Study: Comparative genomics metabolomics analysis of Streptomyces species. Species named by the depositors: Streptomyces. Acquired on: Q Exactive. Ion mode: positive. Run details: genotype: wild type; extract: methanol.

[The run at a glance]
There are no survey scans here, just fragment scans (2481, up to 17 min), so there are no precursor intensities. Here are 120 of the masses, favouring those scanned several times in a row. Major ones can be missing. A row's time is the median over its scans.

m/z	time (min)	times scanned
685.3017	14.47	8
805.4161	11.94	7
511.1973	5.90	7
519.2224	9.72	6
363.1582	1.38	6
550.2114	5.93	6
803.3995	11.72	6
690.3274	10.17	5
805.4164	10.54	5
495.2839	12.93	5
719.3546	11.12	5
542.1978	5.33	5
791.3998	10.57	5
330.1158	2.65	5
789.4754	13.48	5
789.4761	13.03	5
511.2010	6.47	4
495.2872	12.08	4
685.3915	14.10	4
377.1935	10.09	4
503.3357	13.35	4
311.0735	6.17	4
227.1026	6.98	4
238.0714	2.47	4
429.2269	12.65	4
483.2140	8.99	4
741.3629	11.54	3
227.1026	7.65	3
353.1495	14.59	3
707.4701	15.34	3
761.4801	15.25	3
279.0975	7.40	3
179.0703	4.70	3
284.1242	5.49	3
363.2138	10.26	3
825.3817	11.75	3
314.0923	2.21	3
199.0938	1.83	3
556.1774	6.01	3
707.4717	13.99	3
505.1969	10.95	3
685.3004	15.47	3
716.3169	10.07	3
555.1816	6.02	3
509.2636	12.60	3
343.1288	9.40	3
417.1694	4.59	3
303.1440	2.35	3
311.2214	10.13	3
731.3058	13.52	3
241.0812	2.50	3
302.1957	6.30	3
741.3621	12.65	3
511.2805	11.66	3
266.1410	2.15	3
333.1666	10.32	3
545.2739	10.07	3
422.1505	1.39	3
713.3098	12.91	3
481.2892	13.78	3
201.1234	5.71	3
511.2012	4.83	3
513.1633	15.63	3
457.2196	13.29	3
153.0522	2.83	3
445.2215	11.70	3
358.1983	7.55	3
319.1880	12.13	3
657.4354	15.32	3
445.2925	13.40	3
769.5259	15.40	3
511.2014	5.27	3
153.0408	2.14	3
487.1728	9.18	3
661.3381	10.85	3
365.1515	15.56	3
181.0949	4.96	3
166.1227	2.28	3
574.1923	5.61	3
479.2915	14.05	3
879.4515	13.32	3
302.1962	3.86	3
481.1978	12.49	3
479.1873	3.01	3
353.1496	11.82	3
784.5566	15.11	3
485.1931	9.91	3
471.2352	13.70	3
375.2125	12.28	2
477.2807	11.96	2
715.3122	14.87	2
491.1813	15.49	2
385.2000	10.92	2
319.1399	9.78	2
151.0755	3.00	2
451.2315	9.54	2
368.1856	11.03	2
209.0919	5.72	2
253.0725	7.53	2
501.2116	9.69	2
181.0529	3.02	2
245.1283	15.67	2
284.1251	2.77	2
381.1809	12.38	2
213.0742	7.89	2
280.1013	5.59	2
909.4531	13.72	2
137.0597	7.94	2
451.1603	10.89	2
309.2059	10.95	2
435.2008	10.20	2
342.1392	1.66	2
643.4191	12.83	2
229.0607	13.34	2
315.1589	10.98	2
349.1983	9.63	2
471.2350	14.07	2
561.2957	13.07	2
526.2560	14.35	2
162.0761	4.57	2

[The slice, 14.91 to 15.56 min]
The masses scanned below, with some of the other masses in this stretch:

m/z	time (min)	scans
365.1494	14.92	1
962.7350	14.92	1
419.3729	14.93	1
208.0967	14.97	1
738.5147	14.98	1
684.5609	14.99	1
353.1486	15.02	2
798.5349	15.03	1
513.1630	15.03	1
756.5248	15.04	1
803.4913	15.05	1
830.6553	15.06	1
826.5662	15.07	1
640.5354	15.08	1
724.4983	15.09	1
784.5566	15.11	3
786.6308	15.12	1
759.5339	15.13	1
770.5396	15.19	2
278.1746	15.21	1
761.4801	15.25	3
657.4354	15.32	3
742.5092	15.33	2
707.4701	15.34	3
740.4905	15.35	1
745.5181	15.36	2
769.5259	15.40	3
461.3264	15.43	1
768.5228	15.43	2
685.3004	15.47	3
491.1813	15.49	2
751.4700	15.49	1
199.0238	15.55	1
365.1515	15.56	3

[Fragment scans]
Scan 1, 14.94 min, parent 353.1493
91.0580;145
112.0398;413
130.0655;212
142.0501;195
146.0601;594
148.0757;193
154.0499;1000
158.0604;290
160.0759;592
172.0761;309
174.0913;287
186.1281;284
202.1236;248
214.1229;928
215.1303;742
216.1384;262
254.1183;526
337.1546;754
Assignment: Ranked ion formulas (unconfirmed): C20H21N2O4+ 0.82. Top candidate: [M+H]+ of C20H20N2O4. If C20H21N2O4+: fragments: 254.1183 C16H16NO2+, 216.1384 C14H18NO+, 214.1229 C14H16NO+, 202.1236 C13H16NO+, 186.1281 C13H16N+, 174.0913 C11H12NO+, 172.0761 C11H10NO+, 160.0759 C10H10NO+, 158.0604 C10H8NO+, 154.0499 C7H8NO3+, 148.0757 C9H10NO+, 146.0601 C9H8NO+, 142.0501 C6H8NO3+, 130.0655 C9H8N+, 112.0398 C5H6NO2+. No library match.

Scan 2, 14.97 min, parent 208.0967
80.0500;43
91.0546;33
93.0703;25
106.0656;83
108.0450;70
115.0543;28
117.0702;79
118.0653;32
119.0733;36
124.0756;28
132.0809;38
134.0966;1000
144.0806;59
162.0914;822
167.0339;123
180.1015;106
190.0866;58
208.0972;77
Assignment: Composition C11H14NO3+; not identified further. Confidence 0.99.
Peaks:
- m/z 208.0972 C11H14NO3+ precursor
- m/z 190.0866 C11H12NO2+
- m/z 180.1015 C10H14NO2+
- m/z 162.0914 C10H12NO+
- m/z 144.0806 C10H10N+
- m/z 134.0966 C9H12N+
- m/z 117.0702 C9H9+
- m/z 108.0450 C6H6NO+
- m/z 106.0656 C7H8N+
- m/z 80.0500 C5H6N+
Structure candidates for C11H13NO3 [M+H]+, most likely first:
- CC(C)C1C(=O)OCc2ccc(C=O)n21, p=13%
- other, p=87%

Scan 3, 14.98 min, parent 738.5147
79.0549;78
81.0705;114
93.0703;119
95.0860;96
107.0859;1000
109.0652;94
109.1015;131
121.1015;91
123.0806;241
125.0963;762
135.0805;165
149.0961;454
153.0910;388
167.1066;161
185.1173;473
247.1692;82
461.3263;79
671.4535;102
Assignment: C41H72NO10+; most likely C41H68O10 as [M+NH4]+. No structure assigned. Confidence 0.96.
Peaks:
- m/z 671.4535 C40H63O8+
- m/z 461.3263 C28H45O5+
- m/z 247.1692 C16H23O2+
- m/z 185.1173 C10H17O3+
- m/z 167.1066 C10H15O2+
- m/z 153.0910 C9H13O2+
- m/z 149.0961 C10H13O+
- m/z 135.0805 C9H11O+
- m/z 125.0963 C8H13O+
- m/z 123.0806 C8H11O+
- m/z 121.1015 C9H13+
- m/z 109.1015 C8H13+
- m/z 109.0652 C7H9O+
- m/z 107.0859 C8H11+
- m/z 95.0860 C7H11+
- m/z 93.0703 C7H9+
- m/z 81.0705 C6H9+
- m/z 79.0549 C6H7+

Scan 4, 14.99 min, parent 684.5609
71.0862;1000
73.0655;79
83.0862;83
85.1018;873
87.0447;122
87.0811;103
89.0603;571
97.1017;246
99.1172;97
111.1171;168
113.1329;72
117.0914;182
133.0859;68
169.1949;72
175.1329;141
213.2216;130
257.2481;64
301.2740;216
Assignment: [M+NH4]+ of C36H74O10; a weak lead is CCCCCCCCCCCCCOCC(C)OCC(C)OCC(C)OCC(C)OCC(C)OCCOCCOCCOCCO or something close to it. Confidence 0.52.
Peaks:
- m/z 301.2740 C18H37O3+
- m/z 257.2481 C16H33O2+
- m/z 213.2216 C14H29O+
- m/z 175.1329 C9H19O3+
- m/z 169.1949 C12H25+
- m/z 117.0914 C6H13O2+
- m/z 113.1329 C8H17+
- m/z 111.1171 C8H15+
- m/z 99.1172 C7H15+
- m/z 97.1017 C7H13+
- m/z 87.0811 C5H11O+
- m/z 87.0447 C4H7O2+
- m/z 85.1018 C6H13+
- m/z 83.0862 C6H11+
- m/z 73.0655 C4H9O+
- m/z 71.0862 C5H11+

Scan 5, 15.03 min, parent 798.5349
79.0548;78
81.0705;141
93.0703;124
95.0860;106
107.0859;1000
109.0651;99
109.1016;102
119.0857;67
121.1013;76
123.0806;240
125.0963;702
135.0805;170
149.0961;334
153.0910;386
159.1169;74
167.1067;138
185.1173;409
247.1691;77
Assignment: [M+NH4]+ of C43H72O12; a weak lead is COC(=O)C(C)C1OC(CC2CC(OC)C(C)C3(O2)OC(C)(C2CCC(C)(C4OC(C5OC(O)(COC(C)=O)C(C)CC5C)CC4C)O2)CC3C)CCC1C or something close to it. Confidence 0.51.
Peaks:
- m/z 247.1691 C16H23O2+
- m/z 185.1173 C10H17O3+
- m/z 167.1067 C10H15O2+
- m/z 159.1169 C12H15+
- m/z 153.0910 C9H13O2+
- m/z 149.0961 C10H13O+
- m/z 135.0805 C9H11O+
- m/z 125.0963 C8H13O+
- m/z 123.0806 C8H11O+
- m/z 121.1013 C9H13+
- m/z 119.0857 C9H11+
- m/z 109.1016 C8H13+
- m/z 109.0651 C7H9O+
- m/z 107.0859 C8H11+
- m/z 95.0860 C7H11+
- m/z 93.0703 C7H9+
- m/z 81.0705 C6H9+
- m/z 79.0548 C6H7+
Structure candidates for C43H72O12 [M+NH4]+, most likely first:
- COC(=O)C(C)C1OC(CC2CC(OC)C(C)C3(O2)OC(C)(C2CCC(C)(C4OC(C5OC(O)(COC(C)=O)C(C)CC5C)CC4C)O2)CC3C)CCC1C, p=27%
- COC1CC(CC2CCC(C)C(C(C)C(=O)O)O2)OC2(OC(C)(C3CCC(C)(C4OC(C5OC(COC(C)=O)(OC)C(C)CC5C)CC4C)O3)CC2C)C1C (in silico), p=3%
- other, p=70%

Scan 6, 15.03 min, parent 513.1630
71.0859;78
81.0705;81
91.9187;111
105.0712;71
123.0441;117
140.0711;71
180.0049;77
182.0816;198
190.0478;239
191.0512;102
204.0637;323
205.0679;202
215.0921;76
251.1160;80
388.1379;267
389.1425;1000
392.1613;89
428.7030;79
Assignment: Ion formula probably C27H26N2NaO7+. Another ion of the same compound would help confirm this.

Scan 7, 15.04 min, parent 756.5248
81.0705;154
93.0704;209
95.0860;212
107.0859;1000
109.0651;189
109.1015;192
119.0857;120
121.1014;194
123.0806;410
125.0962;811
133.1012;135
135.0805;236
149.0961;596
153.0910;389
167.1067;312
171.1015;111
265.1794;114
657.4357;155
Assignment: [M+NH4]+ of C41H70O11; a weak lead is COCC1(O)OC(C2CC(C)C(C3(C)CCC(C4(C)CC(C)C5(OC(CC6CCC(C)C(C(C)C(=O)O)O6)CC(OC)C5C)O4)O3)O2)C(C)CC1C or something close to it. Confidence 0.52.
Peaks:
- m/z 657.4357 C39H61O8+
- m/z 265.1794 C16H25O3+
- m/z 171.1015 C9H15O3+
- m/z 167.1067 C10H15O2+
- m/z 153.0910 C9H13O2+
- m/z 149.0961 C10H13O+
- m/z 135.0805 C9H11O+
- m/z 133.1012 C10H13+
- m/z 125.0962 C8H13O+
- m/z 123.0806 C8H11O+
- m/z 121.1014 C9H13+
- m/z 119.0857 C9H11+
- m/z 109.1015 C8H13+
- m/z 109.0651 C7H9O+
- m/z 107.0859 C8H11+
- m/z 95.0860 C7H11+
- m/z 93.0704 C7H9+
- m/z 81.0705 C6H9+

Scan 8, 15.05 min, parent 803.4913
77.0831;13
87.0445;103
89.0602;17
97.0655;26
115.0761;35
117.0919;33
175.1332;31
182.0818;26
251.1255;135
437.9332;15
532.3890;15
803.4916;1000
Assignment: Elutes with scan 5, and the two masses fit one molecule, C43H72O12, as [M+NH4]+ there and [M+Na]+ here. [M+Na]+ of C43H72O12; a weak lead is COC(=O)C(C)C1OC(CC2CC(OC)C(C)C3(O2)OC(C)(C2CCC(C)(C4OC(C5OC(O)(COC(C)=O)C(C)CC5C)CC4C)O2)CC3C)CCC1C or something close to it. Another ion of the same compound would help confirm this. Confidence 0.51.
Peaks:
- m/z 803.4916 C43H72NaO12+ precursor
- m/z 532.3890 C34H53NaO3+•
- m/z 251.1255 C12H20NaO4+
- m/z 175.1332 C9H19O3+
- m/z 117.0919 C6H13O2+
- m/z 115.0761 C6H11O2+
- m/z 97.0655 C6H9O+
- m/z 87.0445 C4H7O2+

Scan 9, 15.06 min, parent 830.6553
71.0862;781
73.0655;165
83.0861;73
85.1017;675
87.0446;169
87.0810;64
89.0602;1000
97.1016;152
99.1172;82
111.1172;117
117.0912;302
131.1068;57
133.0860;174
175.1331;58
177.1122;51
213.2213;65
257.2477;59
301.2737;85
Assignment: Ion formula probably C43H92NO13+. Confidence 0.61.
Peaks:
- m/z 301.2737 C18H37O3+
- m/z 257.2477 C16H33O2+
- m/z 213.2213 C14H29O+
- m/z 177.1122 C8H17O4+
- m/z 175.1331 C9H19O3+
- m/z 133.0860 C6H13O3+
- m/z 131.1068 C7H15O2+
- m/z 117.0912 C6H13O2+
- m/z 111.1172 C8H15+
- m/z 99.1172 C7H15+
- m/z 97.1016 C7H13+
- m/z 89.0602 C4H9O2+
- m/z 87.0810 C5H11O+
- m/z 87.0446 C4H7O2+
- m/z 85.1017 C6H13+
- m/z 83.0861 C6H11+
- m/z 73.0655 C4H9O+
- m/z 71.0862 C5H11+

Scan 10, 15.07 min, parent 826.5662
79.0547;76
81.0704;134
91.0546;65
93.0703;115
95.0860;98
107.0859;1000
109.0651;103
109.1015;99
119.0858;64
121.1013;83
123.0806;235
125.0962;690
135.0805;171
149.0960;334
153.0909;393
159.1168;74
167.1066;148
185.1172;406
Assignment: [M+NH4]+ of C45H76O12; a weak lead is COC1CC(CC2CCC(C)C(C(C)C(=O)O)O2)OC2(OC(C)(C3CCC(C)(C4OC(C5OC(COC(=O)C(C)C)(OC)C(C)CC5C)CC4C)O3)CC2C)C1C or something close to it. Confidence 0.51.
Peaks:
- m/z 185.1172 C10H17O3+
- m/z 167.1066 C10H15O2+
- m/z 159.1168 C12H15+
- m/z 153.0909 C9H13O2+
- m/z 149.0960 C10H13O+
- m/z 135.0805 C9H11O+
- m/z 125.0962 C8H13O+
- m/z 123.0806 C8H11O+
- m/z 121.1013 C9H13+
- m/z 119.0858 C9H11+
- m/z 109.1015 C8H13+
- m/z 109.0651 C7H9O+
- m/z 107.0859 C8H11+
- m/z 95.0860 C7H11+
- m/z 93.0703 C7H9+
- m/z 91.0546 C7H7+
- m/z 81.0704 C6H9+
- m/z 79.0547 C6H7+
Structure candidates for C45H76O12 [M+NH4]+, most likely first:
- COC1CC(CC2CCC(C)C(C(C)C(=O)O)O2)OC2(OC(C)(C3CCC(C)(C4OC(C5OC(COC(=O)C(C)C)(OC)C(C)CC5C)CC4C)O3)CC2C)C1C, p=18%
- COC(=O)C(C)C1OC(CC2CC(OC)C(C)C3(O2)OC(C)(C2CCC(C)(C4OC(C5OC(O)(COC(=O)C(C)C)C(C)CC5C)CC4C)O2)CC3C)CCC1C (in silico), p=3%
- other, p=79%

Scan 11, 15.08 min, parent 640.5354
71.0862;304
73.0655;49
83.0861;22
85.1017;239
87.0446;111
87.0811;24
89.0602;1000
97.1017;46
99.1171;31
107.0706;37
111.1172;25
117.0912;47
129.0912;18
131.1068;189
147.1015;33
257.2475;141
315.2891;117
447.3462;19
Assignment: C34H74NO9+; most likely C34H70O9 as [M+NH4]+. No structure assigned. Confidence 0.95.
Peaks:
- m/z 315.2891 C19H39O3+
- m/z 257.2475 C16H33O2+
- m/z 131.1068 C7H15O2+
- m/z 117.0912 C6H13O2+
- m/z 97.1017 C7H13+
- m/z 87.0446 C4H7O2+
- m/z 85.1017 C6H13+
- m/z 73.0655 C4H9O+
- m/z 71.0862 C5H11+
Structure candidates for C34H70O9 [M+NH4]+, most likely first:
- CCCCCCCCCCCCOCC(C)OCC(C)OCC(C)OCC(C)OCC(C)OCC(C)OCCOCCO, p=10%
- other, p=90%

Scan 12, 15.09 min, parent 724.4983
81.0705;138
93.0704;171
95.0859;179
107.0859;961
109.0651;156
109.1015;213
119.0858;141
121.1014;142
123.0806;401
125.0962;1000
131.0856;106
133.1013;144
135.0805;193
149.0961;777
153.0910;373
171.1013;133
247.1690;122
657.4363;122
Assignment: C40H70NO10+; most likely C40H66O10 as [M+NH4]+. No structure assigned. Confidence 0.98.
Peaks:
- m/z 657.4363 C39H61O8+
- m/z 247.1690 C16H23O2+
- m/z 171.1013 C9H15O3+
- m/z 153.0910 C9H13O2+
- m/z 149.0961 C10H13O+
- m/z 135.0805 C9H11O+
- m/z 133.1013 C10H13+
- m/z 131.0856 C10H11+
- m/z 125.0962 C8H13O+
- m/z 123.0806 C8H11O+
- m/z 121.1014 C9H13+
- m/z 119.0858 C9H11+
- m/z 109.1015 C8H13+
- m/z 109.0651 C7H9O+
- m/z 107.0859 C8H11+
- m/z 95.0859 C7H11+
- m/z 93.0704 C7H9+
- m/z 81.0705 C6H9+
Structure candidates for C40H66O10 [M+NH4]+, most likely first:
- COC1CC(CC2CCC(C)C(C(C)C(=O)O)O2)OC2(OC(C)(C3CCC(C)(C4OC(C5OC(C=O)C(C)CC5C)CC4C)O3)CC2C)C1C, p=45%
- other, p=55%

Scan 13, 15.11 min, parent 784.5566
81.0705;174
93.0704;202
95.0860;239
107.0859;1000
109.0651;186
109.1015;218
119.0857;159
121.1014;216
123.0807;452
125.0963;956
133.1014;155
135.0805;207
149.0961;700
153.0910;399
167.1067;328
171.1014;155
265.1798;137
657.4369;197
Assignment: C43H78NO11+; most likely C43H74O11 as [M+NH4]+. No structure assigned. Confidence 0.90.
Peaks:
- m/z 265.1798 C16H25O3+
- m/z 171.1014 C9H15O3+
- m/z 167.1067 C10H15O2+
- m/z 153.0910 C9H13O2+
- m/z 149.0961 C10H13O+
- m/z 135.0805 C9H11O+
- m/z 133.1014 C10H13+
- m/z 125.0963 C8H13O+
- m/z 123.0807 C8H11O+
- m/z 121.1014 C9H13+
- m/z 119.0857 C9H11+
- m/z 109.1015 C8H13+
- m/z 109.0651 C7H9O+
- m/z 107.0859 C8H11+
- m/z 95.0860 C7H11+
- m/z 93.0704 C7H9+
- m/z 81.0705 C6H9+

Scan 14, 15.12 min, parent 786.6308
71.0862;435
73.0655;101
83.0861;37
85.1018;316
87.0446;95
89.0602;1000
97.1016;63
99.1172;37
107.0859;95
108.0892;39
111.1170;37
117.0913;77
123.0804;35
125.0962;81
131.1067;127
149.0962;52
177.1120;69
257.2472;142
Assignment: C41H88NO12+; most likely C41H84O12 as [M+NH4]+. No structure assigned. Confidence 0.74.
Peaks:
- m/z 257.2472 C16H33O2+
- m/z 149.0962 C10H13O+
- m/z 131.1067 C7H15O2+
- m/z 125.0962 C8H13O+
- m/z 117.0913 C6H13O2+
- m/z 107.0859 C8H11+
- m/z 97.1016 C7H13+
- m/z 87.0446 C4H7O2+
- m/z 85.1018 C6H13+
- m/z 73.0655 C4H9O+
- m/z 71.0862 C5H11+
Structure candidates for C41H84O12 [M+NH4]+, most likely first:
- CCCCCCCCCCCCOCCOCCOCCOCCOCCOCCOCCOCCOCCOCCOCCOCCCCCCC, p=45%
- CCCCCCCCCCCCCCCCOCCOCCOCCOCCOCCOCCOCCOCCOCCOCCOCCOC(C)C, p=10%
- other, p=45%

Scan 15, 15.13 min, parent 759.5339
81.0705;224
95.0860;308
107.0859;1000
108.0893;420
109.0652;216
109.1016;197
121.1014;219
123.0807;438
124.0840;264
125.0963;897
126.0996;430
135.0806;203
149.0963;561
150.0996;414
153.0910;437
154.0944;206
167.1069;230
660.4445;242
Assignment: Low-mass fragments fit 167.1069 C10H15O2+, 149.0963 C10H13O+, 135.0806 C9H11O+, 125.0963 C8H13O+, 123.0807 C8H11O+, 121.1014 C9H13+, 109.1016 C8H13+, 109.0652 C7H9O+, 107.0859 C8H11+, 95.0860 C7H11+. Ranked ion formulas (unconfirmed): C52H71O4+ 0.27. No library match.

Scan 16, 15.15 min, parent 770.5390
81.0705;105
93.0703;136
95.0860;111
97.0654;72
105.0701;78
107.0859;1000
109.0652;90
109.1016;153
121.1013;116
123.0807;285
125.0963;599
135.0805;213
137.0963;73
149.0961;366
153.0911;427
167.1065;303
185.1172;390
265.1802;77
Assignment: C42H76NO11+; most likely C42H72O11 as [M+NH4]+. No structure assigned. Confidence 0.96.
Peaks:
- m/z 265.1802 C16H25O3+
- m/z 185.1172 C10H17O3+
- m/z 167.1065 C10H15O2+
- m/z 153.0911 C9H13O2+
- m/z 149.0961 C10H13O+
- m/z 137.0963 C9H13O+
- m/z 135.0805 C9H11O+
- m/z 125.0963 C8H13O+
- m/z 123.0807 C8H11O+
- m/z 121.1013 C9H13+
- m/z 109.1016 C8H13+
- m/z 109.0652 C7H9O+
- m/z 107.0859 C8H11+
- m/z 105.0701 C8H9+
- m/z 97.0654 C6H9O+
- m/z 95.0860 C7H11+
- m/z 93.0703 C7H9+
- m/z 81.0705 C6H9+

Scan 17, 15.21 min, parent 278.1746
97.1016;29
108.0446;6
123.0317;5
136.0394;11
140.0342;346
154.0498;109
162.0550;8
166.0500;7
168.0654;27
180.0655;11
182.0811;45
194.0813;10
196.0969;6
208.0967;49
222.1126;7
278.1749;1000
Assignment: 2-hydroxy-6,6a,8,10-tetramethyl-6,7,8,9,10,10a-hexahydroisochromeno[4,3-c]pyridin-1-one, C16H23NO3, [M+H]+, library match (level 2). SMILES O1c2ccn(O)c(=O)c2C2C(C)CC(C)CC2(C)C1C.
Peaks:
- m/z 278.1749 C16H24NO3+ precursor
- m/z 222.1126 C12H16NO3+
- m/z 208.0967 C11H14NO3+
- m/z 194.0813 C10H12NO3+
- m/z 182.0811 C9H12NO3+
- m/z 180.0655 C9H10NO3+
- m/z 168.0654 C8H10NO3+
- m/z 166.0500 C8H8NO3+
- m/z 162.0550 C9H8NO2+
- m/z 154.0498 C7H8NO3+
- m/z 140.0342 C6H6NO3+
- m/z 136.0394 C7H6NO2+

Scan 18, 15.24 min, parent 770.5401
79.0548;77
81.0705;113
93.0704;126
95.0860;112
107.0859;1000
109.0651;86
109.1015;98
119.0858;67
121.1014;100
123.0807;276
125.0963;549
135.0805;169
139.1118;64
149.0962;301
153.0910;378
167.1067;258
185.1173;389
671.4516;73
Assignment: C42H76NO11+; most likely C42H72O11 as [M+NH4]+. No structure assigned. Confidence 0.98.
Peaks:
- m/z 671.4516 C40H63O8+
- m/z 185.1173 C10H17O3+
- m/z 167.1067 C10H15O2+
- m/z 153.0910 C9H13O2+
- m/z 149.0962 C10H13O+
- m/z 139.1118 C9H15O+
- m/z 135.0805 C9H11O+
- m/z 125.0963 C8H13O+
- m/z 123.0807 C8H11O+
- m/z 121.1014 C9H13+
- m/z 119.0858 C9H11+
- m/z 109.1015 C8H13+
- m/z 109.0651 C7H9O+
- m/z 107.0859 C8H11+
- m/z 95.0860 C7H11+
- m/z 93.0704 C7H9+
- m/z 81.0705 C6H9+
- m/z 79.0548 C6H7+

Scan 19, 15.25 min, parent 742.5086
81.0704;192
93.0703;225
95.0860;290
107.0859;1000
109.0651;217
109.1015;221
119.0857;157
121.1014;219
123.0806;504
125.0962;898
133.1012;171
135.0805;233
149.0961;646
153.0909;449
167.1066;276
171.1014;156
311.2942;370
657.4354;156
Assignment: Tentatively Nigericin, COC1CC(CC2CCC(C)C(C(C)C(=O)O)O2)OC2(OC(C)(C3CCC(C)(C4OC(C5OC(O)(CO)C(C)CC5C)CC4C)O3)CC2C)C1C (C40H68O11, [M+NH4]+). Confidence 0.52.
Peaks:
- m/z 657.4354 C39H61O8+
- m/z 311.2942 C20H39O2+
- m/z 171.1014 C9H15O3+
- m/z 167.1066 C10H15O2+
- m/z 153.0909 C9H13O2+
- m/z 149.0961 C10H13O+
- m/z 135.0805 C9H11O+
- m/z 133.1012 C10H13+
- m/z 125.0962 C8H13O+
- m/z 123.0806 C8H11O+
- m/z 121.1014 C9H13+
- m/z 119.0857 C9H11+
- m/z 109.1015 C8H13+
- m/z 109.0651 C7H9O+
- m/z 107.0859 C8H11+
- m/z 95.0860 C7H11+
- m/z 93.0703 C7H9+
- m/z 81.0704 C6H9+
Structure candidates for C40H68O11 [M+NH4]+, most likely first:
- Nigericin, COC1CC(CC2CCC(C)C(C(C)C(=O)O)O2)OC2(OC(C)(C3CCC(C)(C4OC(C5OC(O)(CO)C(C)CC5C)CC4C)O3)CC2C)C1C, p=52%
- Abierixin, COC1CC(CC(O)CCC(C)C=C(C)C(=O)O)OC2(OC(C)(C3CCC(C)(C4OC(C5OC(O)(CO)C(C)CC5C)CC4C)O3)CC2C)C1C, p=12%
- CC1CC(C)C(O)(CO)OC1C1CC(C)C(C2(C)CCC(C3(C)CC(C)C4(OC(CC5CCC(C)C(C(C)C(=O)O)O5)CC(CO)C4C)O3)O2)O1, p=4%
- other, p=32%

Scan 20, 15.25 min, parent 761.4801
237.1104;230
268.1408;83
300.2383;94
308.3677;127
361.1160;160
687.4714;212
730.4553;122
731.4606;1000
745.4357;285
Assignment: Composition C41H70NaO11+; not identified further. This scan alone may not settle the call.

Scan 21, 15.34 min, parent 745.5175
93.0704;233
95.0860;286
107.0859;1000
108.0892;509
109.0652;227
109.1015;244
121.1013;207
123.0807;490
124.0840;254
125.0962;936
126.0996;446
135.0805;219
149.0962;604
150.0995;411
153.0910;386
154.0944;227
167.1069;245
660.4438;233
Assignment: Low-mass fragments fit 167.1069 C10H15O2+, 149.0962 C10H13O+, 135.0805 C9H11O+, 125.0962 C8H13O+, 123.0807 C8H11O+, 121.1013 C9H13+, 109.1015 C8H13+, 109.0652 C7H9O+, 107.0859 C8H11+, 95.0860 C7H11+, 93.0704 C7H9+. No confident formula. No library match.

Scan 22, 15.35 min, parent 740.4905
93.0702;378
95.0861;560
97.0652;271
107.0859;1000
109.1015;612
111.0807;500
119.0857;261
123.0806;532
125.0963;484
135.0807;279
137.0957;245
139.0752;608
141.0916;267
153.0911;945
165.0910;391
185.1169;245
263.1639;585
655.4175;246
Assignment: Ion formula probably C38H71NNaO11+. Another ion of the same compound would help confirm this. Confidence 0.54.
Peaks:
- m/z 263.1639 C16H23O3+
- m/z 185.1169 C10H17O3+
- m/z 165.0910 C10H13O2+
- m/z 153.0911 C9H13O2+
- m/z 141.0916 C8H13O2+
- m/z 139.0752 C8H11O2+
- m/z 137.0957 C9H13O+
- m/z 135.0807 C9H11O+
- m/z 125.0963 C8H13O+
- m/z 123.0806 C8H11O+
- m/z 119.0857 C9H11+
- m/z 111.0807 C7H11O+
- m/z 109.1015 C8H13+
- m/z 107.0859 C8H11+
- m/z 97.0652 C6H9O+
- m/z 95.0861 C7H11+
- m/z 93.0702 C7H9+

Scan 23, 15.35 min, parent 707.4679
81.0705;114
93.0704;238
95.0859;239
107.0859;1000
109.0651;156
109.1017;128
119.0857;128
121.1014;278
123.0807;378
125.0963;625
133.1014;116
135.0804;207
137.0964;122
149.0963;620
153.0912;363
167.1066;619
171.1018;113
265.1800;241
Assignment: Appears at about the same time as scan 19, and the two masses fit one molecule, C40H68O11, as [M+NH4]+ there and [M+H-H2O]+ here. Going by this scan only: Low-mass fragments fit 171.1018 C9H15O3+, 153.0912 C9H13O2+, 149.0963 C10H13O+, 137.0964 C9H13O+, 135.0804 C9H11O+, 133.1014 C10H13+, 125.0963 C8H13O+, 123.0807 C8H11O+, 121.1014 C9H13+, 119.0857 C9H11+, 109.1017 C8H13+, 109.0651 C7H9O+, 107.0859 C8H11+, 95.0859 C7H11+, 93.0704 C7H9+, 81.0705 C6H9+. Ranked ion formulas (unconfirmed): C47H63O5+ 0.32; C35H67N2O12+ 0.09. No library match.

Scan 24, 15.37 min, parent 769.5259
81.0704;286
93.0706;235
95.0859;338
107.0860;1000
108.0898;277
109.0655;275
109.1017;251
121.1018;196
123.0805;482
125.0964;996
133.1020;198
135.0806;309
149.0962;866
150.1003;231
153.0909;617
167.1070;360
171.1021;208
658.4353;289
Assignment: Low-mass fragments fit 171.1021 C9H15O3+, 167.1070 C10H15O2+, 149.0962 C10H13O+, 135.0806 C9H11O+, 125.0964 C8H13O+, 123.0805 C8H11O+, 121.1018 C9H13+, 109.1017 C8H13+, 109.0655 C7H9O+, 107.0860 C8H11+, 95.0859 C7H11+, 81.0704 C6H9+. No confident formula. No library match.

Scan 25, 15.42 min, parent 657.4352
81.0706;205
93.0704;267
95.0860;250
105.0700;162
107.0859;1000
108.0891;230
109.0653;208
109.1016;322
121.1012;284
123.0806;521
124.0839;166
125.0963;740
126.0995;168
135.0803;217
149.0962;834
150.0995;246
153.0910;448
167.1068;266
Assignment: [M+H]+ of C39H60O8; a weak lead is C=CC=CCCC1OC2CCC3(C)OC4C(O)CC5(C)OC(CCC=C(C)C(C)=CC=O)C(C)CC5OC4CC3OC2CCC1(C)O or something close to it. Confidence 0.51.
Peaks:
- m/z 167.1068 C10H15O2+
- m/z 153.0910 C9H13O2+
- m/z 149.0962 C10H13O+
- m/z 135.0803 C9H11O+
- m/z 125.0963 C8H13O+
- m/z 123.0806 C8H11O+
- m/z 121.1012 C9H13+
- m/z 109.1016 C8H13+
- m/z 109.0653 C7H9O+
- m/z 107.0859 C8H11+
- m/z 105.0700 C8H9+
- m/z 95.0860 C7H11+
- m/z 93.0704 C7H9+
- m/z 81.0706 C6H9+
Structure candidates for C39H60O8 [M+H]+, most likely first:
- C=CC=CCCC1OC2CCC3(C)OC4C(O)CC5(C)OC(CCC=C(C)C(C)=CC=O)C(C)CC5OC4CC3OC2CCC1(C)O, p=15%
- C=CC=CCCC1CC(C)(O)CC2OC3CC4OC5CC(C)C(CCC=C(C)C(C)=CC=O)OC5(C)CC(O)C4OC3(C)CCC2O1, p=10%
- other, p=75%

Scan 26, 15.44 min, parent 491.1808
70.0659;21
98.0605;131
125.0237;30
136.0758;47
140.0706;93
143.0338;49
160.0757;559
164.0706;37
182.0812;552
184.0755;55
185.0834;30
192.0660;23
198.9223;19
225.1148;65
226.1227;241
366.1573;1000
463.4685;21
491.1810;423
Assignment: C27H27N2O7+; most likely C27H26N2O7 as [M+H]+. No structure assigned. Confidence 0.85.
Peaks:
- m/z 491.1810 C27H27N2O7+ precursor
- m/z 366.1573 C21H22N2O4+•
- m/z 226.1227 C15H16NO+
- m/z 184.0755 C12H10NO+
- m/z 182.0812 C9H12NO3+
- m/z 160.0757 C10H10NO+
- m/z 143.0338 C6H7O4+
- m/z 140.0706 C7H10NO2+
- m/z 136.0758 C8H10NO+
- m/z 98.0605 C5H8NO+

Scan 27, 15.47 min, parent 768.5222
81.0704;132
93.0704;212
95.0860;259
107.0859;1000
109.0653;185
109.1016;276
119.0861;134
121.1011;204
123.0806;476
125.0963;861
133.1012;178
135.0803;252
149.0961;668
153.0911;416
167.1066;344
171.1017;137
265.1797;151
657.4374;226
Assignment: Low-mass fragments fit 171.1017 C9H15O3+, 149.0961 C10H13O+, 135.0803 C9H11O+, 133.1012 C10H13+, 125.0963 C8H13O+, 123.0806 C8H11O+, 121.1011 C9H13+, 119.0861 C9H11+, 109.1016 C8H13+, 109.0653 C7H9O+, 107.0859 C8H11+, 95.0860 C7H11+, 93.0704 C7H9+, 81.0704 C6H9+. No confident formula. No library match.

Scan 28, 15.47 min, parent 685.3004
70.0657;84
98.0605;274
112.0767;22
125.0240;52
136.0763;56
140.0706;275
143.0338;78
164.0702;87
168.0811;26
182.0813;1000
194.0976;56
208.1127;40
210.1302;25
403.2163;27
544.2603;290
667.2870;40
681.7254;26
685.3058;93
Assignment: Low-mass fragments fit 140.0706 C7H10NO2+, 136.0763 C8H10NO+, 98.0605 C5H8NO+, 70.0657 C4H8N+. No confident formula. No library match.

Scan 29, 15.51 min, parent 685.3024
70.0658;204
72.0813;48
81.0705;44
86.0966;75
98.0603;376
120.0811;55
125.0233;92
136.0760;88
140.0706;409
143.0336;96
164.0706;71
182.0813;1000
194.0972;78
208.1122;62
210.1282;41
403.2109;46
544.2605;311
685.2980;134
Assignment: Low-mass fragments fit 140.0706 C7H10NO2+, 136.0760 C8H10NO+, 125.0233 C6H5O3+, 120.0811 C8H10N+, 98.0603 C5H8NO+, 86.0966 C5H12N+. Ranked ion formulas (unconfirmed): C41H41N4O6+ 0.09. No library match.

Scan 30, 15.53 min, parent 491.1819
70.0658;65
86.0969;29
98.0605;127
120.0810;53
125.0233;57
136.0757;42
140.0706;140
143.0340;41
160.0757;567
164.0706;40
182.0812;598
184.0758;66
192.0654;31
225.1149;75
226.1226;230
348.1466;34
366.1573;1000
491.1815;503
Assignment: C27H27N2O7+; most likely C27H26N2O7 as [M+H]+. No structure assigned. Confidence 0.85.
Peaks:
- m/z 491.1815 C27H27N2O7+ precursor
- m/z 366.1573 C21H22N2O4+•
- m/z 226.1226 C15H16NO+
- m/z 184.0758 C12H10NO+
- m/z 182.0812 C9H12NO3+
- m/z 164.0706 C9H10NO2+
- m/z 160.0757 C10H10NO+
- m/z 143.0340 C6H7O4+
- m/z 140.0706 C7H10NO2+
- m/z 136.0757 C8H10NO+
- m/z 125.0233 C6H5O3+
- m/z 120.0810 C8H10N+
- m/z 98.0605 C5H8NO+
- m/z 70.0658 C4H8N+

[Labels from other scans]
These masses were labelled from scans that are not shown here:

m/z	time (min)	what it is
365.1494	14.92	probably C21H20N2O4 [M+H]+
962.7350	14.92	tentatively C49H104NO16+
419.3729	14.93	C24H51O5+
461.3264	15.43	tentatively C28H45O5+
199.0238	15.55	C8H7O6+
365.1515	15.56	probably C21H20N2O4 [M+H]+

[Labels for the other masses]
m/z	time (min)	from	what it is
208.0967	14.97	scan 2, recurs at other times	C11H14NO3+ (perhaps background, or a peak's tail)
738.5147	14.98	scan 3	probably C41H68O10 [M+NH4]+
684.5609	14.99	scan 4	tentatively CCCCCCCCCCCCCOCC(C)OCC(C)OCC(C)OCC(C)OCC(C)OCCOCCOCCOCCO or an isomer, C36H74O10 [M+NH4]+, usually a lab contaminant
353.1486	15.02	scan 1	unassigned
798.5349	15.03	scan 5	tentatively COC(=O)C(C)C1OC(CC2CC(OC)C(C)C3(O2)OC(C)(C2CCC(C)(C4OC(C5OC(O)(COC(C)=O)C(C)CC5C)CC4C)O2)CC3C)CCC1C or an isomer, C43H72O12 [M+NH4]+
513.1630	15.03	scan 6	tentatively C27H26N2NaO7+
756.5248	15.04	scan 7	tentatively COCC1(O)OC(C2CC(C)C(C3(C)CCC(C4(C)CC(C)C5(OC(CC6CCC(C)C(C(C)C(=O)O)O6)CC(OC)C5C)O4)O3)O2)C(C)CC1C or an isomer, C41H70O11 [M+NH4]+
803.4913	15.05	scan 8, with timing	probably [M+Na]+ of the molecule that gives 798.5349 (C43H72O12)
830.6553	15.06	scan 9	tentatively C43H92NO13+
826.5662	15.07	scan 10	tentatively COC1CC(CC2CCC(C)C(C(C)C(=O)O)O2)OC2(OC(C)(C3CCC(C)(C4OC(C5OC(COC(=O)C(C)C)(OC)C(C)CC5C)CC4C)O3)CC2C)C1C or an isomer, C45H76O12 [M+NH4]+
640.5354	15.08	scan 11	probably C34H70O9 [M+NH4]+
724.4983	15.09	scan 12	probably C40H66O10 [M+NH4]+
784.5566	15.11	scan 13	probably C43H74O11 [M+NH4]+
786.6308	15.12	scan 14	probably C41H84O12 [M+NH4]+
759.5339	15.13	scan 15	unassigned
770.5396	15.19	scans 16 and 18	probably C42H72O11 [M+NH4]+
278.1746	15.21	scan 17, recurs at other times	putatively 2-hydroxy-6,6a,8,10-tetramethyl-6,7,8,9,10,10a-hexahydroisochromeno[4,3-c]pyridin-1-one, C16H23NO3 [M+H]+ (perhaps background, or a peak's tail)
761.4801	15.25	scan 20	probably C41H70NaO11+
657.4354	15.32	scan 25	tentatively C=CC=CCCC1OC2CCC3(C)OC4C(O)CC5(C)OC(CCC=C(C)C(C)=CC=O)C(C)CC5OC4CC3OC2CCC1(C)O or an isomer, C39H60O8 [M+H]+
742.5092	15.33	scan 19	tentatively Nigericin, C40H68O11 [M+NH4]+
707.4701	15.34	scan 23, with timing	probably [M+H-H2O]+ of the molecule that gives 742.5092 (tentatively Nigericin)
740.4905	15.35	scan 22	tentatively C38H71NNaO11+
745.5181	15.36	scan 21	unassigned
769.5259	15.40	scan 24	unassigned
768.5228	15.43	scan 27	unassigned
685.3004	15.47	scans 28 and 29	unassigned
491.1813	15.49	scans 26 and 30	probably C27H26N2O7 [M+H]+
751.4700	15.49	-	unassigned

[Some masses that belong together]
- At 15.03 min, 2 masses probably come from one molecule, tentatively COC(=O)C(C)C1OC(CC2CC(OC)C(C)C3(O2)OC(C)(C2CCC(C)(C4OC(C5OC(O)(COC(C)=O)C(C)CC5C)CC4C)O2)CC3C)CCC1C or an isomer (C43H72O12): 798.5349 [M+NH4]+ and 803.4913 [M+Na]+.
- At 15.33 min, 2 masses probably come from one molecule, tentatively Nigericin (C40H68O11): 742.5092 [M+NH4]+ and 707.4701 [M+H-H2O]+.